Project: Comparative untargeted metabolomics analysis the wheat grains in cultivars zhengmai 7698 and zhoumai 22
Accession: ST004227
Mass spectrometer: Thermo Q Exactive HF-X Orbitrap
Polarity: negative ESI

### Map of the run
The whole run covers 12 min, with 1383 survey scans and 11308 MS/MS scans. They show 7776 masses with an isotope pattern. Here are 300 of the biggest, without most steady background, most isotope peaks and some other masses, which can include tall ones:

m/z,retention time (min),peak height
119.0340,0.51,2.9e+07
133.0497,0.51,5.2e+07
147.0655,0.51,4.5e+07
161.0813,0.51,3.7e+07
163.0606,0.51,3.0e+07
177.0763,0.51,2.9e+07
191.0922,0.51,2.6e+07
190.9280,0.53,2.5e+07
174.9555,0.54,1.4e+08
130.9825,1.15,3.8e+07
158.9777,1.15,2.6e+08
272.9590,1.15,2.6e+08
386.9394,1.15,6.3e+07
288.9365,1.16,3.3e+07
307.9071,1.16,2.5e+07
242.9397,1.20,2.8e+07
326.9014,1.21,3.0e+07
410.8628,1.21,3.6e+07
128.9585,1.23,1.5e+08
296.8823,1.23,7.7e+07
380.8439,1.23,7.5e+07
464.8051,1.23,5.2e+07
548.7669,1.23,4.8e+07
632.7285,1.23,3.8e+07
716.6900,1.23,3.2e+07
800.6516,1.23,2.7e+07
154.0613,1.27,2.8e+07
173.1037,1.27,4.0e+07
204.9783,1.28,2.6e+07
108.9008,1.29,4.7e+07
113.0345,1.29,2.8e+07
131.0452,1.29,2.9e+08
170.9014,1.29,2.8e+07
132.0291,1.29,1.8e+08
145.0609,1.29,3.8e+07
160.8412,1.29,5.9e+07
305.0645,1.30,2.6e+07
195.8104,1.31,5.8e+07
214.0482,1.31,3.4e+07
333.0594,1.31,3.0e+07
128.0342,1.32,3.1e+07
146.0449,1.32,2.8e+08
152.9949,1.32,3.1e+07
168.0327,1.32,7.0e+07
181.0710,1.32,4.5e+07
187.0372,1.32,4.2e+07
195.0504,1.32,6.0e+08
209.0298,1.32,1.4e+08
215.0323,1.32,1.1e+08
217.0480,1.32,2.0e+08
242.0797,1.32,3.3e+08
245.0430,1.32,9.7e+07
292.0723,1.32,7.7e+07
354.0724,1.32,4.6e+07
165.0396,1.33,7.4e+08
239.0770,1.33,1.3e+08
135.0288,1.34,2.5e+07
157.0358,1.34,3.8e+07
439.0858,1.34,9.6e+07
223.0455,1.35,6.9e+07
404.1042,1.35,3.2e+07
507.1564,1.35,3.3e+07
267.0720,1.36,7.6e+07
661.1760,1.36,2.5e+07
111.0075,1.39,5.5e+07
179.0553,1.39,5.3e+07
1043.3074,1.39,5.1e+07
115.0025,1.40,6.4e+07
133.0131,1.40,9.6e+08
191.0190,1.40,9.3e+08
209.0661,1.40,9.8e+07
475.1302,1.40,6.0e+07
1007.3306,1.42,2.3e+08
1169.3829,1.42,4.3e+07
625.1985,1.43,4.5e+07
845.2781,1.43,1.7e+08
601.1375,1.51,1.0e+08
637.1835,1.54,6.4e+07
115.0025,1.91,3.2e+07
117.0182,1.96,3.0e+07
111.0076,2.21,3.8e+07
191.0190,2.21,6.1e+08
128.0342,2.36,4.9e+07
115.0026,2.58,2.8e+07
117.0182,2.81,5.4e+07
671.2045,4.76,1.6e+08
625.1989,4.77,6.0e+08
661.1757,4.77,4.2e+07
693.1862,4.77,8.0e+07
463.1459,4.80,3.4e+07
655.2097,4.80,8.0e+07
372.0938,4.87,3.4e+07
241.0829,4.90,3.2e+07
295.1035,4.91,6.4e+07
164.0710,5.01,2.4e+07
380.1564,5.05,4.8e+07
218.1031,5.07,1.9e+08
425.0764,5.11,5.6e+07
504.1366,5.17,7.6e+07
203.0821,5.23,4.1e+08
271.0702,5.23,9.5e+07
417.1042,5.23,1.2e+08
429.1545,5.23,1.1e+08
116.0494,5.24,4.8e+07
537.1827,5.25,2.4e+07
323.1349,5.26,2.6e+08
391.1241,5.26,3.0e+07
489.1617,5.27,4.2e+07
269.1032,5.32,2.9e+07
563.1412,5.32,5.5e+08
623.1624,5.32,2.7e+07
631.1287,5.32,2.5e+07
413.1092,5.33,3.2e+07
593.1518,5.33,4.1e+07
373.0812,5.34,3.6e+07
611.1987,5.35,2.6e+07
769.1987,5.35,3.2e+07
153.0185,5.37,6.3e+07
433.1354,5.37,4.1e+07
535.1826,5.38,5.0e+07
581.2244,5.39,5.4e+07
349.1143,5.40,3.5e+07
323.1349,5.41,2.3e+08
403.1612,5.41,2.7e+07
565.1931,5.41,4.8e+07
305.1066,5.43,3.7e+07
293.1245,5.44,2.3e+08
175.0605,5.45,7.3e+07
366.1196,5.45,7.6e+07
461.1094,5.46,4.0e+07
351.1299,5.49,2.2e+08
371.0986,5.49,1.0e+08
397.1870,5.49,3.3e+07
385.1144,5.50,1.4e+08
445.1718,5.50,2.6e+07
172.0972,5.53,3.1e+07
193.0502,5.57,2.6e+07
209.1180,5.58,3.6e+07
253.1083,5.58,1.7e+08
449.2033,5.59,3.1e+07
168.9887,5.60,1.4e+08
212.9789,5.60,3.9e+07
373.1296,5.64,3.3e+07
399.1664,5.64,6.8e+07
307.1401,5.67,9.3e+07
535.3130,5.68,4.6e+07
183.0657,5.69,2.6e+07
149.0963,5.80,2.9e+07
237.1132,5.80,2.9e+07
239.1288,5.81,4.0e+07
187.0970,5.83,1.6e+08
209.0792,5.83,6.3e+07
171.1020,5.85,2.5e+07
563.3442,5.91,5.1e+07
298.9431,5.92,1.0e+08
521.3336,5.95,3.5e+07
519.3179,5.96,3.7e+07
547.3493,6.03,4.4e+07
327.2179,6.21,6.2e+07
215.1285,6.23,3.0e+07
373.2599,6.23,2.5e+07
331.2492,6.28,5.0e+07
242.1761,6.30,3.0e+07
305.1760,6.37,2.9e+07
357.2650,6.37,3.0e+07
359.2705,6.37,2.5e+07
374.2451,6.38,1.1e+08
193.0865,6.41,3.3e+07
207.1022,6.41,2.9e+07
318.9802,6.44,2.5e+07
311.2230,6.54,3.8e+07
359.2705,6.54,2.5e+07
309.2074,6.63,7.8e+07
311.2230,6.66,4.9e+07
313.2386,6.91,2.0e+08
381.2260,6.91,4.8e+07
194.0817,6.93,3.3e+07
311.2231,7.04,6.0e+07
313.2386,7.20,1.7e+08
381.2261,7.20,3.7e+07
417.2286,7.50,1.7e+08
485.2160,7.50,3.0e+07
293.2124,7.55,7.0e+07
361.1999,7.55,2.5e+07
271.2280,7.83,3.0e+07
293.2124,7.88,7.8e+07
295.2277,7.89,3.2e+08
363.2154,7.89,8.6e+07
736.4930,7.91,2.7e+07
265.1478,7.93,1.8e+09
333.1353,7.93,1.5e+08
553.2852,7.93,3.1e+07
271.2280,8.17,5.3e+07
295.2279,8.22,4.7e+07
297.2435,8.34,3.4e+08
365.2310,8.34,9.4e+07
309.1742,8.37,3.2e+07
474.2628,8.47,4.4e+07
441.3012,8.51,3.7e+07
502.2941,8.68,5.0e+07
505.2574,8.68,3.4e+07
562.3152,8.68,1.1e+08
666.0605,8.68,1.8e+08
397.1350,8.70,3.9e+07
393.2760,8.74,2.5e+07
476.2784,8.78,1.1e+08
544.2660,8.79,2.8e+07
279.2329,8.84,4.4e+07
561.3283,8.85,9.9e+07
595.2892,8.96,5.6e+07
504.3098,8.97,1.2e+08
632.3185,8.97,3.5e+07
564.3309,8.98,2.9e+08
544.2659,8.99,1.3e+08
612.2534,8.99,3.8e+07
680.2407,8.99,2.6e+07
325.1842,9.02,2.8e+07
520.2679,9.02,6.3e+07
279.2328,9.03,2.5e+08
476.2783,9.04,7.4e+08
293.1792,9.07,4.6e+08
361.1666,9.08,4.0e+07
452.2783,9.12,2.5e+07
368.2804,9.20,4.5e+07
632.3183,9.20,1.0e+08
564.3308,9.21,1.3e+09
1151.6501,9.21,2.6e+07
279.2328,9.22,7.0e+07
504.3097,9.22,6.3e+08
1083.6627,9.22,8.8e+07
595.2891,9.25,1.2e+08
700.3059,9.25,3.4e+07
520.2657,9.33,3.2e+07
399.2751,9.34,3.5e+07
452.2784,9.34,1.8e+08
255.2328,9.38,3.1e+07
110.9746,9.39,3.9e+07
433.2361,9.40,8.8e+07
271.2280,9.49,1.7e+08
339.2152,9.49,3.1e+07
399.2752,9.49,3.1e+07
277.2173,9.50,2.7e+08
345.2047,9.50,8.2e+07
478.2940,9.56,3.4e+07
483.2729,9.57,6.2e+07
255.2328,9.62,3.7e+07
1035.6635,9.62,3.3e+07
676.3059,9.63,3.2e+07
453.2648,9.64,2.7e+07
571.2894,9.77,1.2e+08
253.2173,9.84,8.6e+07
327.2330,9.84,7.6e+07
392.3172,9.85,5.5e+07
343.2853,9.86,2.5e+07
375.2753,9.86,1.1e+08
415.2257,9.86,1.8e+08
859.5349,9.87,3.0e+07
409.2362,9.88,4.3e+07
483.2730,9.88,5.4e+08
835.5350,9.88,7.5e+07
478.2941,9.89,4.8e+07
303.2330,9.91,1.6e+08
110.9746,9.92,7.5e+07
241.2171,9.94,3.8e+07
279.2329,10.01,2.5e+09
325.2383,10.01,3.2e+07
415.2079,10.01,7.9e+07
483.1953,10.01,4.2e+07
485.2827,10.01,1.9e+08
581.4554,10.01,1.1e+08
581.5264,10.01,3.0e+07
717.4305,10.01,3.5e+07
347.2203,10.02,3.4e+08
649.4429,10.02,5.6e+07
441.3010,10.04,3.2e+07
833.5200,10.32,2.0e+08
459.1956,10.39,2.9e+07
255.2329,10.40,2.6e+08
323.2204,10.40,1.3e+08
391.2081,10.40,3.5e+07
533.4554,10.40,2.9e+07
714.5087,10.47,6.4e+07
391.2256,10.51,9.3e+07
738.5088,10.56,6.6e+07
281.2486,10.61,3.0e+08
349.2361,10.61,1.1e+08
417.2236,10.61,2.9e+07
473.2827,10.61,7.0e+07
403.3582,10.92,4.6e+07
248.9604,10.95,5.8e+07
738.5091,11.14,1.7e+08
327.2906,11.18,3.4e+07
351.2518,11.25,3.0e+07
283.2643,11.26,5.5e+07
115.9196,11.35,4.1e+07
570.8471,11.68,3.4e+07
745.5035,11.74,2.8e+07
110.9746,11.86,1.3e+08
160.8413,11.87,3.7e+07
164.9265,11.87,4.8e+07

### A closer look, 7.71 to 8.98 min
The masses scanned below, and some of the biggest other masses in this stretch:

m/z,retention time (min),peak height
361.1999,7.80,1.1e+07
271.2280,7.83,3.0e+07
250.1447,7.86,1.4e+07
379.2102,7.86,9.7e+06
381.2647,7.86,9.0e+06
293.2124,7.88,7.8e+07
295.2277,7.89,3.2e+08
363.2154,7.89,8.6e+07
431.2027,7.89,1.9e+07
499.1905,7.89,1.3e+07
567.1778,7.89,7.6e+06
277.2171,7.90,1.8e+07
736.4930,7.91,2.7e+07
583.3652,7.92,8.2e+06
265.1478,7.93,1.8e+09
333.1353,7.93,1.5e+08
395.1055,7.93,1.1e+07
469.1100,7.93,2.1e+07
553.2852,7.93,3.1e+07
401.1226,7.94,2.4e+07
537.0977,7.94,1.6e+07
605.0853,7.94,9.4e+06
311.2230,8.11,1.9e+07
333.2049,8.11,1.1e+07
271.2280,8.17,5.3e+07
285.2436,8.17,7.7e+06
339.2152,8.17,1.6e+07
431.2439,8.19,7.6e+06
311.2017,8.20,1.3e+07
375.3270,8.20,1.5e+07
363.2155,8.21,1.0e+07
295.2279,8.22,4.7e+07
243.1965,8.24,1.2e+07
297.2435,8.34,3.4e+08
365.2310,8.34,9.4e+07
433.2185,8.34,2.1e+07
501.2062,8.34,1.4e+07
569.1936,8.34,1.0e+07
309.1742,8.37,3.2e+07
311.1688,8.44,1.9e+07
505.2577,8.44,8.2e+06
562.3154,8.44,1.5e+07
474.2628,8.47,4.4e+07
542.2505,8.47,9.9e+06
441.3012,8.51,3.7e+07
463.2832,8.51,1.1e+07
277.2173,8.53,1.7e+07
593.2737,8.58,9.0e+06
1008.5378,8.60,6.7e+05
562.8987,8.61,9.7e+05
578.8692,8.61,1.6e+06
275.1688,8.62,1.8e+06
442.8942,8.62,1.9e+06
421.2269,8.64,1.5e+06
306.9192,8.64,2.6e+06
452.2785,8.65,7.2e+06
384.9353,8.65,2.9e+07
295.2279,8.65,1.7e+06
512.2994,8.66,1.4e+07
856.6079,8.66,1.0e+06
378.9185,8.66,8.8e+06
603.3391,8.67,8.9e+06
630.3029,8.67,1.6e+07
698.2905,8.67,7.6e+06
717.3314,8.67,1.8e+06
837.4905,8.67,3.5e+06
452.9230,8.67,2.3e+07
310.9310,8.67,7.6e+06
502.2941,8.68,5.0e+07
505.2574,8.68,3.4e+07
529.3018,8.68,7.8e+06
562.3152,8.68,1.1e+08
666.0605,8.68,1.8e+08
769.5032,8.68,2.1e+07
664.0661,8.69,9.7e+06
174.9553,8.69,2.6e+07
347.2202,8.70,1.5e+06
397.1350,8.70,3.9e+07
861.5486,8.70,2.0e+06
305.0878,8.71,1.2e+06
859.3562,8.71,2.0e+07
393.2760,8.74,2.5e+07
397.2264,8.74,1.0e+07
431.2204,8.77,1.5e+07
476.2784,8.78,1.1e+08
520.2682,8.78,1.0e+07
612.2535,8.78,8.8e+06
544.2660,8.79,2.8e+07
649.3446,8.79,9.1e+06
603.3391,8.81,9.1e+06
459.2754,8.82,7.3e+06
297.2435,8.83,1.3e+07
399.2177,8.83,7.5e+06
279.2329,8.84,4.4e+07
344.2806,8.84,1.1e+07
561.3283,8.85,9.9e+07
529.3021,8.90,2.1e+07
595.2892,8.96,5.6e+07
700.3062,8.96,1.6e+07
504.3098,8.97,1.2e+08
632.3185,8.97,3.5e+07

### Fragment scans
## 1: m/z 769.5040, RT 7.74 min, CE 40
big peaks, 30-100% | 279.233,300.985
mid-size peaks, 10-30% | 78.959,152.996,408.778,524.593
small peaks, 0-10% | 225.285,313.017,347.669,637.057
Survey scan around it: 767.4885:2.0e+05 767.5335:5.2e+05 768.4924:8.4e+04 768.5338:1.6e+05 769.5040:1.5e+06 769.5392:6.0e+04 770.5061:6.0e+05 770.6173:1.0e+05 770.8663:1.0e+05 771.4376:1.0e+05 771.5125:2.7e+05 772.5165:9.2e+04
Best ion formula, uncertain: C42H74O10P-.

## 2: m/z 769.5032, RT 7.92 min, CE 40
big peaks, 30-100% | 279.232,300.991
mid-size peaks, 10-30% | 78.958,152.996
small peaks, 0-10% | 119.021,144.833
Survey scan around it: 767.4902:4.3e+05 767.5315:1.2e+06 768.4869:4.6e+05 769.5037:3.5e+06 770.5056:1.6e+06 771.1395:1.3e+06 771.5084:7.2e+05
phosphatidylglycerol (or its isomer BMP); PG 18:2_18:2; C42H75O10P; [M-H]-. Chain lengths come from the fragments; sn-positions and double-bond positions are open.
Annotated peaks: 78.958 O3P-

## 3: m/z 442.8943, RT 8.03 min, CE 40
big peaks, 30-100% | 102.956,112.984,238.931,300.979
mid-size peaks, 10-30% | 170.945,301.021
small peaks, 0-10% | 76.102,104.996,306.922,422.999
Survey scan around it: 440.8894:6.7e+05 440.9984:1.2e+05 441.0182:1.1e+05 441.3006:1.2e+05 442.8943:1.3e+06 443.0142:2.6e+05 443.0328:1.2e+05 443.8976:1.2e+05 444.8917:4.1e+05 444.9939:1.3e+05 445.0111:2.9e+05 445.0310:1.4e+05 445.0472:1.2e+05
Likely inorganic or metal-containing ion.

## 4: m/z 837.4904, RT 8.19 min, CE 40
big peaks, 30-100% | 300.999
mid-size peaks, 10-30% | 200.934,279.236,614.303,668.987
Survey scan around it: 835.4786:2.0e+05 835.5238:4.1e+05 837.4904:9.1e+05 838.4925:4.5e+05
This mass peaks at the same time as that of scan 2, and the two masses fit one molecule, C42H75O10P, as [M-H]- there and [M-H+HCOONa]- here. The ion is then C43H75NaO12P-.

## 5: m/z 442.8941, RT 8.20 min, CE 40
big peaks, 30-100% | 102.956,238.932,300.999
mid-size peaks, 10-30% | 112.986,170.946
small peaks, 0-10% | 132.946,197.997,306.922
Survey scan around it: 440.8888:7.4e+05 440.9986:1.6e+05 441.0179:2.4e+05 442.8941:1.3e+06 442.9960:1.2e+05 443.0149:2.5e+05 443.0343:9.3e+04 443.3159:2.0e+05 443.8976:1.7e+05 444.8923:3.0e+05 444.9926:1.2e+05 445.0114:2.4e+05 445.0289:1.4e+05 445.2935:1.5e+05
Likely inorganic or metal-containing ion.

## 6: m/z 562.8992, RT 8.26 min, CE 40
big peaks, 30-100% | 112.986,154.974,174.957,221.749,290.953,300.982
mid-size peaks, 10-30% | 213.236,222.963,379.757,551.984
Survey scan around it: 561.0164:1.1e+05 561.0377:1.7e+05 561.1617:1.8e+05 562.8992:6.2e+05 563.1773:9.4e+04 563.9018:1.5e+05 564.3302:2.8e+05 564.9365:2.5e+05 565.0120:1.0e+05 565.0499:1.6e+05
Likely inorganic or metal-containing ion.

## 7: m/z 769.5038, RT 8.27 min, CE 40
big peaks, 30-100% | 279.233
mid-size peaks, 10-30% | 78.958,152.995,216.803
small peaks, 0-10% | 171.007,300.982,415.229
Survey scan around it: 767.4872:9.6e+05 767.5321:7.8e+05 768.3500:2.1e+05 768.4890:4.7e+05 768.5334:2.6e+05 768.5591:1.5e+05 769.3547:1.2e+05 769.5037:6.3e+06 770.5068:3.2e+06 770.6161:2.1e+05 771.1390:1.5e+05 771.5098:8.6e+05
The fragments point to phosphatidylglycerol (or its isomer BMP): PG 18:2_18:2, C42H75O10P, [M-H]-.
Annotated peaks: 152.995 C3H6O5P-; 78.958 O3P-

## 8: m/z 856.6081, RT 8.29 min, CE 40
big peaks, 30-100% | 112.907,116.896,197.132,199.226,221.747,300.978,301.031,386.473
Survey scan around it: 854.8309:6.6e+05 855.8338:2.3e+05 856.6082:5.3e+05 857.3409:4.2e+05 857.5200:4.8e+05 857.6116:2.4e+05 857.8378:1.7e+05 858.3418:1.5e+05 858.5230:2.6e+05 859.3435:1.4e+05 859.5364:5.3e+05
Best ion formula, uncertain: C47H87NO10P-. Much of the strong signal is not assigned to this ion.

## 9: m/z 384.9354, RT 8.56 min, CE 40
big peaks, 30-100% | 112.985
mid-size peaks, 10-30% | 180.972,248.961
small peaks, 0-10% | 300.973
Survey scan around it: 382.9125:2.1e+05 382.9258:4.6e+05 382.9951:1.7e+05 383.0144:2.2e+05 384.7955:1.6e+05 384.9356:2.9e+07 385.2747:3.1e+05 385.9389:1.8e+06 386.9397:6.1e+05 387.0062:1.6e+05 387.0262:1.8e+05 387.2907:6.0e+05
Probably not a sample metabolite as such: salt cluster ion, C6O6F9Na2-.

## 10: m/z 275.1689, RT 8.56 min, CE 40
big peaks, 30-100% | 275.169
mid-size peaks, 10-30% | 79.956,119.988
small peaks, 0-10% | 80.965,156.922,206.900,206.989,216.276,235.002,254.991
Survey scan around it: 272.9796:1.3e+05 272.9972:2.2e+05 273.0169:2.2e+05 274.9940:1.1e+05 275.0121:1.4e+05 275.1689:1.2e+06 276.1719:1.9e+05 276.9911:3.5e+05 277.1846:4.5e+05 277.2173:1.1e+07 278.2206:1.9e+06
Tentative formulas, best first: C14H27O3S-, score 0.21.

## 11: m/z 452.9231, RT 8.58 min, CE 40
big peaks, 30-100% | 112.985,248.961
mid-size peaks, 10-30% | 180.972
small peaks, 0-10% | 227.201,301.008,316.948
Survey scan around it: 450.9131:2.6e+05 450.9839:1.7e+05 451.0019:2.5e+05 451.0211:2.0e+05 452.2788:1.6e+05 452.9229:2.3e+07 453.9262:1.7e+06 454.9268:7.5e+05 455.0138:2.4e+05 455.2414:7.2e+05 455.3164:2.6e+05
Likely inorganic or metal-containing ion.

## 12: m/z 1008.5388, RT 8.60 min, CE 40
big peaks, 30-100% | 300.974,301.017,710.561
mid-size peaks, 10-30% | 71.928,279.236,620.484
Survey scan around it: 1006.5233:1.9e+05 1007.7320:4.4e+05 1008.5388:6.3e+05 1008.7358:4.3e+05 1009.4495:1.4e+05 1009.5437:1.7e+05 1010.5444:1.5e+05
Best ion formula, uncertain: C48H82NO21-. Another ion of the same compound would help confirm this.
Annotated peaks: 620.484 C37H66NO6-; 301.017 C11H9O10-

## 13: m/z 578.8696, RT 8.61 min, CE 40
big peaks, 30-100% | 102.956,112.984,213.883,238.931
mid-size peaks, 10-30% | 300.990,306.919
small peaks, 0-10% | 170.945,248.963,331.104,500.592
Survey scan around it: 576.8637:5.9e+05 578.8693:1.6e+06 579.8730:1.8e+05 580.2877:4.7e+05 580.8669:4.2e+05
Likely inorganic or metal-containing ion.

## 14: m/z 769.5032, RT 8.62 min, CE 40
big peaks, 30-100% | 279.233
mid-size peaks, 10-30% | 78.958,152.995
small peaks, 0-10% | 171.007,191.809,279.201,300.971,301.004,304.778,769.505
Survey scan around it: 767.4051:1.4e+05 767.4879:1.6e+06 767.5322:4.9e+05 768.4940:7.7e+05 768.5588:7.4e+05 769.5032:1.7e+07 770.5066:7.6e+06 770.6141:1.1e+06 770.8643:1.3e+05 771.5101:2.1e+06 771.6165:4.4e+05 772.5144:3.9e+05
The ion is C42H74O10P-. A better scan would help confirm this.

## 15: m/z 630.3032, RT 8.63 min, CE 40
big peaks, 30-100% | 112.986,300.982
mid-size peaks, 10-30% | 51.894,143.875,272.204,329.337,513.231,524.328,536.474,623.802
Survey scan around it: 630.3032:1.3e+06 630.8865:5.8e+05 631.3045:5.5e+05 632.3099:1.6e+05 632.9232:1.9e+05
Best ion formula, uncertain: C28H50NNaO11P-. Another ion of the same compound would help confirm this.

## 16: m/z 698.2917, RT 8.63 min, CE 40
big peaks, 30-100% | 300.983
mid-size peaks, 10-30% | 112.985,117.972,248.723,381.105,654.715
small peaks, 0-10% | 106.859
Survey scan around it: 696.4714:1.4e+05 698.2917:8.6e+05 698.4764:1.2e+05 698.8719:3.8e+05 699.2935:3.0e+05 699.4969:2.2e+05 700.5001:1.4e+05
Tentative formulas, best first: C42H43F3NO3S-, score 0.15.

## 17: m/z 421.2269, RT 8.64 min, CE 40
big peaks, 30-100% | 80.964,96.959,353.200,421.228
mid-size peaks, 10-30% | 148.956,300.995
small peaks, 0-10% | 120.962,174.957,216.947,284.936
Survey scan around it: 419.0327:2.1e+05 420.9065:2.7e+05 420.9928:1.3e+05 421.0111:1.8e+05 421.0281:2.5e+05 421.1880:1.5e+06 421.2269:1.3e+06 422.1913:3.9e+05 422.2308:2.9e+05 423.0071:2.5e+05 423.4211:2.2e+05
Best ion formula, uncertain: C20H37O7S-. The spectrum may be mixed.

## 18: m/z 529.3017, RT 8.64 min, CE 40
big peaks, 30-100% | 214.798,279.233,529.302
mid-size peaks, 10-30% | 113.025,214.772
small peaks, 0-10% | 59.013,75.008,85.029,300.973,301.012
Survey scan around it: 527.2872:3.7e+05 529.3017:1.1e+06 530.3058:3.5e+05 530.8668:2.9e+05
No annotation.

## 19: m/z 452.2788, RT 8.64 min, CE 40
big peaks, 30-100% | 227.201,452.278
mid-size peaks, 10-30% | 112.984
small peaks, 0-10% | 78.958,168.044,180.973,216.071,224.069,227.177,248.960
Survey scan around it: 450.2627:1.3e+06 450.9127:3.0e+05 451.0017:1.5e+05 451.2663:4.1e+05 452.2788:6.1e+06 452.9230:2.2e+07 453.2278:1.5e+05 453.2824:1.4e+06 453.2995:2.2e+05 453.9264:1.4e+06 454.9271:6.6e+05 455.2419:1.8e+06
The ion is C21H43NO7P-. The spectrum may be mixed.

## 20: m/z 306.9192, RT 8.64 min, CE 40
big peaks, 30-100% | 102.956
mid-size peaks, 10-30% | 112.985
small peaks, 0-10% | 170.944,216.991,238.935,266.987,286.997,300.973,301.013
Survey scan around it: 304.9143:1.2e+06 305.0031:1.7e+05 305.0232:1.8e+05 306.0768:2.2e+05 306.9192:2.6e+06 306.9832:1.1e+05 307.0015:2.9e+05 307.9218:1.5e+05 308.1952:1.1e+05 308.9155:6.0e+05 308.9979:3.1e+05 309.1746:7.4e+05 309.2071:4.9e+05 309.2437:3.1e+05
Likely inorganic or metal-containing ion.

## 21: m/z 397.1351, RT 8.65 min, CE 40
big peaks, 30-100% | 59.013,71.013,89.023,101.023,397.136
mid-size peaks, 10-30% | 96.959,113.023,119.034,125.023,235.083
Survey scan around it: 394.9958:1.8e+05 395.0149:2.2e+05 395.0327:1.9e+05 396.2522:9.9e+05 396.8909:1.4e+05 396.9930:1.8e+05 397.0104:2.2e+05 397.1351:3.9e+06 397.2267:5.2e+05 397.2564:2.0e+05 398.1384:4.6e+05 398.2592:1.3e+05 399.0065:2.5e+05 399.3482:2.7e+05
No annotation.

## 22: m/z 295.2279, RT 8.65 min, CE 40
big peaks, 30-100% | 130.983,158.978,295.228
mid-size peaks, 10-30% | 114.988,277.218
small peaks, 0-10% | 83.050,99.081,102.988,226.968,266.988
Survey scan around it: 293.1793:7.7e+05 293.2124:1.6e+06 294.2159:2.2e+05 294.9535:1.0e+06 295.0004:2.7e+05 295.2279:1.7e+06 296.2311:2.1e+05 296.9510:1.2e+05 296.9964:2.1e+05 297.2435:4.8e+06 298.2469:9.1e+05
No annotation.

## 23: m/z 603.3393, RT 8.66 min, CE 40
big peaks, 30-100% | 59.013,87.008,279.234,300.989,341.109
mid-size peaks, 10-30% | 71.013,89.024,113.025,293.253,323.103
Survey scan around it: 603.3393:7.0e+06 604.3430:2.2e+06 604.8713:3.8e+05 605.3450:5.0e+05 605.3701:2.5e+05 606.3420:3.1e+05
No confident match or formula.

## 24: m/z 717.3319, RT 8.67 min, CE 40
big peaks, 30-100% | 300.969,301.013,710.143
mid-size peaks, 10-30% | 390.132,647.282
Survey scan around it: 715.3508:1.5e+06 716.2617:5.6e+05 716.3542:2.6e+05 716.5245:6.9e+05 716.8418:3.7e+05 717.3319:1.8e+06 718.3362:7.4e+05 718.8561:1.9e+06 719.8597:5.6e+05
The ion is C32H52F3O14-. Another ion of the same compound would help confirm this.

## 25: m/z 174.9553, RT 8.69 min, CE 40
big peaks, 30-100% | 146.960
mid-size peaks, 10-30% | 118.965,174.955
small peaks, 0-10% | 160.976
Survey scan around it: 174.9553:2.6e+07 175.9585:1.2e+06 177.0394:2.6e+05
Best ion formula, uncertain: CH3O8S-. Possibly formed in the source.

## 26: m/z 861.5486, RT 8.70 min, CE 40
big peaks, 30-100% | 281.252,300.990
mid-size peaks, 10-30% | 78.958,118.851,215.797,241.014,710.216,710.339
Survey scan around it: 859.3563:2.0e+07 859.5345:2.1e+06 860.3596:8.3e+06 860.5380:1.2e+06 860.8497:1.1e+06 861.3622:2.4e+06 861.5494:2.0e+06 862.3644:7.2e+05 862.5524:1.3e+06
Best ion formula, uncertain: C45H82O13P-. The spectrum may be mixed.

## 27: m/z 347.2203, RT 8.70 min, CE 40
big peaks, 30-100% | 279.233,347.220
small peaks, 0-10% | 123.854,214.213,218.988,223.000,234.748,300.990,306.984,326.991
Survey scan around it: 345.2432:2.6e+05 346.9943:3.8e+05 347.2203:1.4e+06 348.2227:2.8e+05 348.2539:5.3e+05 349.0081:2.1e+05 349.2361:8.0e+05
Best ion formula, uncertain: C21H31O4-.

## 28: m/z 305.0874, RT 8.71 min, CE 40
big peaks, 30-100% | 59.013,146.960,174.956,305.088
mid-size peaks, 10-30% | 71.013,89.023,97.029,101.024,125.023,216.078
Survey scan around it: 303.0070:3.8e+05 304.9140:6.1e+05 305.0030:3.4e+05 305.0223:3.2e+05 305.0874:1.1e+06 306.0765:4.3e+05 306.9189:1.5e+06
Unassigned. The spectrum may be mixed.

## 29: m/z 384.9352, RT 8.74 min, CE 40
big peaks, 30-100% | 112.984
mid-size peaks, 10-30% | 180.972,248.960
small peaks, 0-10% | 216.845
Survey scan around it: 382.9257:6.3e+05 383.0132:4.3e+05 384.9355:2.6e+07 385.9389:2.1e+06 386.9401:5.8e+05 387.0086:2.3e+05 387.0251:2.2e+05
Probably not a sample metabolite as such: salt cluster ion, C6O6F9Na2-.

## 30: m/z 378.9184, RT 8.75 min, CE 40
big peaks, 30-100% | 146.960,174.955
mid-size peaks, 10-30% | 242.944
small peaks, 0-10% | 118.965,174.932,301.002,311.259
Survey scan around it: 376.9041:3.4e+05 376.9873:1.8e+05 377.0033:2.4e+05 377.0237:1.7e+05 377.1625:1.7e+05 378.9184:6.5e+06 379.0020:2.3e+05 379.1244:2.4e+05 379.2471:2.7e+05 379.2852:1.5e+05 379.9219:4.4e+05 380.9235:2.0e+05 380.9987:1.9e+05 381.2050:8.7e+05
Likely inorganic or metal-containing ion.

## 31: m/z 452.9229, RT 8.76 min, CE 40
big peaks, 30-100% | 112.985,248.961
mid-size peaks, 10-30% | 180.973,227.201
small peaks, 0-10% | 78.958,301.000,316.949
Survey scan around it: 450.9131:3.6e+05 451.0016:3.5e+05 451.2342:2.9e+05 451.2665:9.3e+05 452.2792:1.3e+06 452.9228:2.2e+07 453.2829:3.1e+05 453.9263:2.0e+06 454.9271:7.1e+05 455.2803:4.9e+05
Likely inorganic or metal-containing ion.

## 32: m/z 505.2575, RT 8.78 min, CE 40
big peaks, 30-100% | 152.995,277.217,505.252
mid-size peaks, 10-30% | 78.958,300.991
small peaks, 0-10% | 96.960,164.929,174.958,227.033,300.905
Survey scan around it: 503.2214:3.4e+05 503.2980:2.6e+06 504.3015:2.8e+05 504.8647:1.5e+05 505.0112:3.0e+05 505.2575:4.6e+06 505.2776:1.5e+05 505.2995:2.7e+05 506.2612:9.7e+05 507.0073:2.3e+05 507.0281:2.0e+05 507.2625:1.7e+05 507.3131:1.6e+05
The ion is C24H42O9P-. A better scan would help confirm this.

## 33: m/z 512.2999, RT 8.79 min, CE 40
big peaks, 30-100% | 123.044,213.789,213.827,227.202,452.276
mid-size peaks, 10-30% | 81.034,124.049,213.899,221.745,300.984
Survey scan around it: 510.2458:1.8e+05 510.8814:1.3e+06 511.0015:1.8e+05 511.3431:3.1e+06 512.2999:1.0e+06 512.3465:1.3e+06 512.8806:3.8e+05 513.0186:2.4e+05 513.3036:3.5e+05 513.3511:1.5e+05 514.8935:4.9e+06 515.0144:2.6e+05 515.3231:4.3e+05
Likely the lipid LPC 14:0 (C22H46NO7P, [M+HCOO]-). The spectrum may be mixed.

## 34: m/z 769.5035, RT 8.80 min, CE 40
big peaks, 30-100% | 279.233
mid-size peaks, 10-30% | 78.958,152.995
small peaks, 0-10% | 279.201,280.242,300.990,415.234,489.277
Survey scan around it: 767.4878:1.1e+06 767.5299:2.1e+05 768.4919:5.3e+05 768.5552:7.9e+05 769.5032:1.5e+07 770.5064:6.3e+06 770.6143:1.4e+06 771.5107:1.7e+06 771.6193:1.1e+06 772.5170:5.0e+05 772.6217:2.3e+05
phosphatidylglycerol (or its isomer BMP); PG 18:2_18:2; C42H75O10P; [M-H]-. Double-bond positions are not determined.
Annotated peaks: 152.995 C3H6O5P-; 78.958 O3P-

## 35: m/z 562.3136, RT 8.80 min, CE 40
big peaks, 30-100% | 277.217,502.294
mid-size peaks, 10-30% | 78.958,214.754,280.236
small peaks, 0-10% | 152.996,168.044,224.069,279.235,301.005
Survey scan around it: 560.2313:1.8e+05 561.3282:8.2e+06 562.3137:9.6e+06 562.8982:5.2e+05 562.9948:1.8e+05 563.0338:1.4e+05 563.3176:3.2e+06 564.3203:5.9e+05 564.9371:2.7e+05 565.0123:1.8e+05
lysophosphatidylcholine; LPC 18:3; C26H48NO7P; [M+HCOO]-. Double-bond position and branching are not determined.
Annotated peaks: 224.069 C7H15NO5P-; 78.958 O3P-

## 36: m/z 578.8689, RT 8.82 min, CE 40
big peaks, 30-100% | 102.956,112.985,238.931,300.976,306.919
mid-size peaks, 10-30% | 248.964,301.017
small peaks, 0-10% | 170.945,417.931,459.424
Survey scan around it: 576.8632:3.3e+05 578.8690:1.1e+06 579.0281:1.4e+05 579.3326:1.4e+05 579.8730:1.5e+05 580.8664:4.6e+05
Likely inorganic or metal-containing ion.

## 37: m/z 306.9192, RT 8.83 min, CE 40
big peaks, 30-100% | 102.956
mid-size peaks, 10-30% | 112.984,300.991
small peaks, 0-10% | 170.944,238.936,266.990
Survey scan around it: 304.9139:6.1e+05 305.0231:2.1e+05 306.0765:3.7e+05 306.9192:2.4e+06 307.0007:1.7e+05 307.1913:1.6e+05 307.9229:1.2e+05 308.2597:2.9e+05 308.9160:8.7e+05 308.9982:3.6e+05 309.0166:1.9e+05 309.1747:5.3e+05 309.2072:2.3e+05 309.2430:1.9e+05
Likely inorganic or metal-containing ion.

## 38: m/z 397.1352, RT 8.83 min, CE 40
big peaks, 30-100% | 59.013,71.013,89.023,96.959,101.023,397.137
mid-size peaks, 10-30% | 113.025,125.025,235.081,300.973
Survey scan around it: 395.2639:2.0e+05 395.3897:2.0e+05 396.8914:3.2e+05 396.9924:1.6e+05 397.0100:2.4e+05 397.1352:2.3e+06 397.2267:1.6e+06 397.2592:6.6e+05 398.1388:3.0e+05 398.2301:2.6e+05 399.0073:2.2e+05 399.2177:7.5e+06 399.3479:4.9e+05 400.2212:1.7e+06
No confident match or formula. The spectrum may be mixed.

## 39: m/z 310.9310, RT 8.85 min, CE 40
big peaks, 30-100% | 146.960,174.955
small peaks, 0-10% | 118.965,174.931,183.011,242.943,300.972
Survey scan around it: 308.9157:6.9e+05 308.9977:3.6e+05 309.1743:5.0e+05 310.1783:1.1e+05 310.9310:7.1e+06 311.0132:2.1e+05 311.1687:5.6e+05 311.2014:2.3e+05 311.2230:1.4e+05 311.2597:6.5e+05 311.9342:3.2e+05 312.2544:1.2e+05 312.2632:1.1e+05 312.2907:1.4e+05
Likely inorganic or metal-containing ion.

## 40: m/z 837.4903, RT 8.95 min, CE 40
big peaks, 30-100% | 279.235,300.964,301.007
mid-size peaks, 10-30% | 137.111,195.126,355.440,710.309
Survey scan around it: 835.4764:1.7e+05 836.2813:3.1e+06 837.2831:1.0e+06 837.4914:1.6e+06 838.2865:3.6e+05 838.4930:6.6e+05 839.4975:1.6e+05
This mass peaks at the same time as that of scan 2, and the two masses fit one molecule, C42H75O10P, as [M-H]- there and [M-H+HCOONa]- here. That would make the ion C43H75NaO12P-.

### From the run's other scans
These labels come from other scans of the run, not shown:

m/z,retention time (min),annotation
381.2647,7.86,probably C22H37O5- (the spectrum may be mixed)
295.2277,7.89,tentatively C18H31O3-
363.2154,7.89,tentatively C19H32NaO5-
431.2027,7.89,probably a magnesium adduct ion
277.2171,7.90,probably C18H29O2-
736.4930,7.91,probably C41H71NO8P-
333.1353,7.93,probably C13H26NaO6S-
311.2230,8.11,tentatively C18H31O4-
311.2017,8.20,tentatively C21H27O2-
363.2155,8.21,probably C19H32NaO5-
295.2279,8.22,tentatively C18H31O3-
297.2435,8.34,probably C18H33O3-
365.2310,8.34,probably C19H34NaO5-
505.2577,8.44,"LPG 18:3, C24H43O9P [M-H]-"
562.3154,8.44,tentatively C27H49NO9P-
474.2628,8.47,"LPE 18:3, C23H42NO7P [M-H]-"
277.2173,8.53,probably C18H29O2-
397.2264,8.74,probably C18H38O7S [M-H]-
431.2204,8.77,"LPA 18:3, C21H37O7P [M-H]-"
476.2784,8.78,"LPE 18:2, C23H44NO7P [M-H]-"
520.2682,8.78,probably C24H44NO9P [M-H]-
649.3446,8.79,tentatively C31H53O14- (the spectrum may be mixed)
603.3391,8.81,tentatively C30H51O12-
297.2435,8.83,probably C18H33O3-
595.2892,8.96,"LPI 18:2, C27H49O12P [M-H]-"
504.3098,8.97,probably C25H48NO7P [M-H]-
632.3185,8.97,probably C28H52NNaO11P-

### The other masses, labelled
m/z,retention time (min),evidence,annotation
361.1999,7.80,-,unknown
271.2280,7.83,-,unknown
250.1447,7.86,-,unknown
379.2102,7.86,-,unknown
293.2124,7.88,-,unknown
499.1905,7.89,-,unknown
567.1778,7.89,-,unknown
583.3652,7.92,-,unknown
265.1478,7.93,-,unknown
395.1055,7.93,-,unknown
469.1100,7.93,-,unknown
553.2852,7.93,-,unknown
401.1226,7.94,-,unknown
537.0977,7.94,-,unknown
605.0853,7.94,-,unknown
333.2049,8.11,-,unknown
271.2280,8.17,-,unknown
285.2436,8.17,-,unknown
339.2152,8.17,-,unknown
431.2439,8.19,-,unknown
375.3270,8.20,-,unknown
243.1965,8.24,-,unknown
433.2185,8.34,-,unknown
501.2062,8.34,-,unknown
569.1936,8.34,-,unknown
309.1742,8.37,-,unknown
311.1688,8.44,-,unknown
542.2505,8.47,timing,probably [M-H+HCOONa]- of the molecule that gives 474.2628 (LPE 18:3)
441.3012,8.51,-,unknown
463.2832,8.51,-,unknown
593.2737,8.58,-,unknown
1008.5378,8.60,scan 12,tentatively C48H82NO21-
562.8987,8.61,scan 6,probably an inorganic or metal-containing ion
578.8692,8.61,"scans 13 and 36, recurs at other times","probably an inorganic or metal-containing ion (perhaps background, or a peak's tail)"
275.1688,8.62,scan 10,unknown
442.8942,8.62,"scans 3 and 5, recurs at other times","probably an inorganic or metal-containing ion (perhaps background, or a peak's tail)"
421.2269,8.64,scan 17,tentatively C20H37O7S- (the spectrum may be mixed)
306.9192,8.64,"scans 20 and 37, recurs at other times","probably an inorganic or metal-containing ion (perhaps background, or a peak's tail)"
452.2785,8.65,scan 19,probably C21H43NO7P- (the spectrum may be mixed)
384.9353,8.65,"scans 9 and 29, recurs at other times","probably a salt cluster ion (perhaps background, or a peak's tail)"
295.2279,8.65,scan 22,unknown
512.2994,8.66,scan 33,"likely LPC 14:0, C22H46NO7P [M+HCOO]- (the spectrum may be mixed)"
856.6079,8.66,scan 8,tentatively C47H87NO10P- (the spectrum may be mixed)
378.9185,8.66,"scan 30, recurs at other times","probably an inorganic or metal-containing ion (perhaps background, or a peak's tail)"
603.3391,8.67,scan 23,unknown
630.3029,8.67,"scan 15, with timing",probably [M+HCOO+HCOONa]- of the molecule that gives 562.3152 (LPC 18:3)
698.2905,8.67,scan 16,unknown
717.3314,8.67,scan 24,probably C32H52F3O14-
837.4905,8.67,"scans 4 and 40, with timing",probably [M-H+HCOONa]- of the molecule that gives 769.5032 (PG 18:2_18:2 or its isomer BMP)
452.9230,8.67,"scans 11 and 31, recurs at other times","probably an inorganic or metal-containing ion (perhaps background, or a peak's tail)"
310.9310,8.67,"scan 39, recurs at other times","probably an inorganic or metal-containing ion (perhaps background, or a peak's tail)"
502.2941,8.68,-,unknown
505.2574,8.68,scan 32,probably C24H42O9P-
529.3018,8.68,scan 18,unknown
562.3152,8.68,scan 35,"LPC 18:3, C26H48NO7P [M+HCOO]-"
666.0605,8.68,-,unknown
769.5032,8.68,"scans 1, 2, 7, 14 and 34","PG 18:2_18:2 or its isomer BMP, C42H75O10P [M-H]-"
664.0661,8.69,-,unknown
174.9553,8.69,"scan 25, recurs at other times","tentatively CH3O8S- (perhaps background, or a peak's tail)"
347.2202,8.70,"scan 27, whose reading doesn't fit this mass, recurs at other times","unknown (perhaps background, or a peak's tail)"
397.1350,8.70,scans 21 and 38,unknown
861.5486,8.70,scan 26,tentatively C45H82O13P- (the spectrum may be mixed)
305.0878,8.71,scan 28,unknown
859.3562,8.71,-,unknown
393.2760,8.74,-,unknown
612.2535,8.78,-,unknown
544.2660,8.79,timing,probably [M-H+HCOONa]- of the molecule that gives 476.2784 (LPE 18:2)
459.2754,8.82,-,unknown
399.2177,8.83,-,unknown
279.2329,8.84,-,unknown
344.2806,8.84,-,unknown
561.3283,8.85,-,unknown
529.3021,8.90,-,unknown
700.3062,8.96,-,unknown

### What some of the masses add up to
- At 8.47 min, 2 masses probably come from one molecule, LPE 18:3 (C23H42NO7P): 474.2628 [M-H]- and 542.2505 [M-H+HCOONa]-.
- At 8.68 min, 2 masses probably come from one molecule, LPC 18:3 (C26H48NO7P): 562.3152 [M+HCOO]- and 630.3029 [M+HCOO+HCOONa]-.
- At 8.68 min, 2 masses probably come from one molecule, PG 18:2_18:2 or its isomer BMP (C42H75O10P): 769.5032 [M-H]- and 837.4905 [M-H+HCOONa]-.
- At 8.78 min, 2 masses probably come from one molecule, LPE 18:2 (C23H44NO7P): 476.2784 [M-H]- and 544.2660 [M-H+HCOONa]-.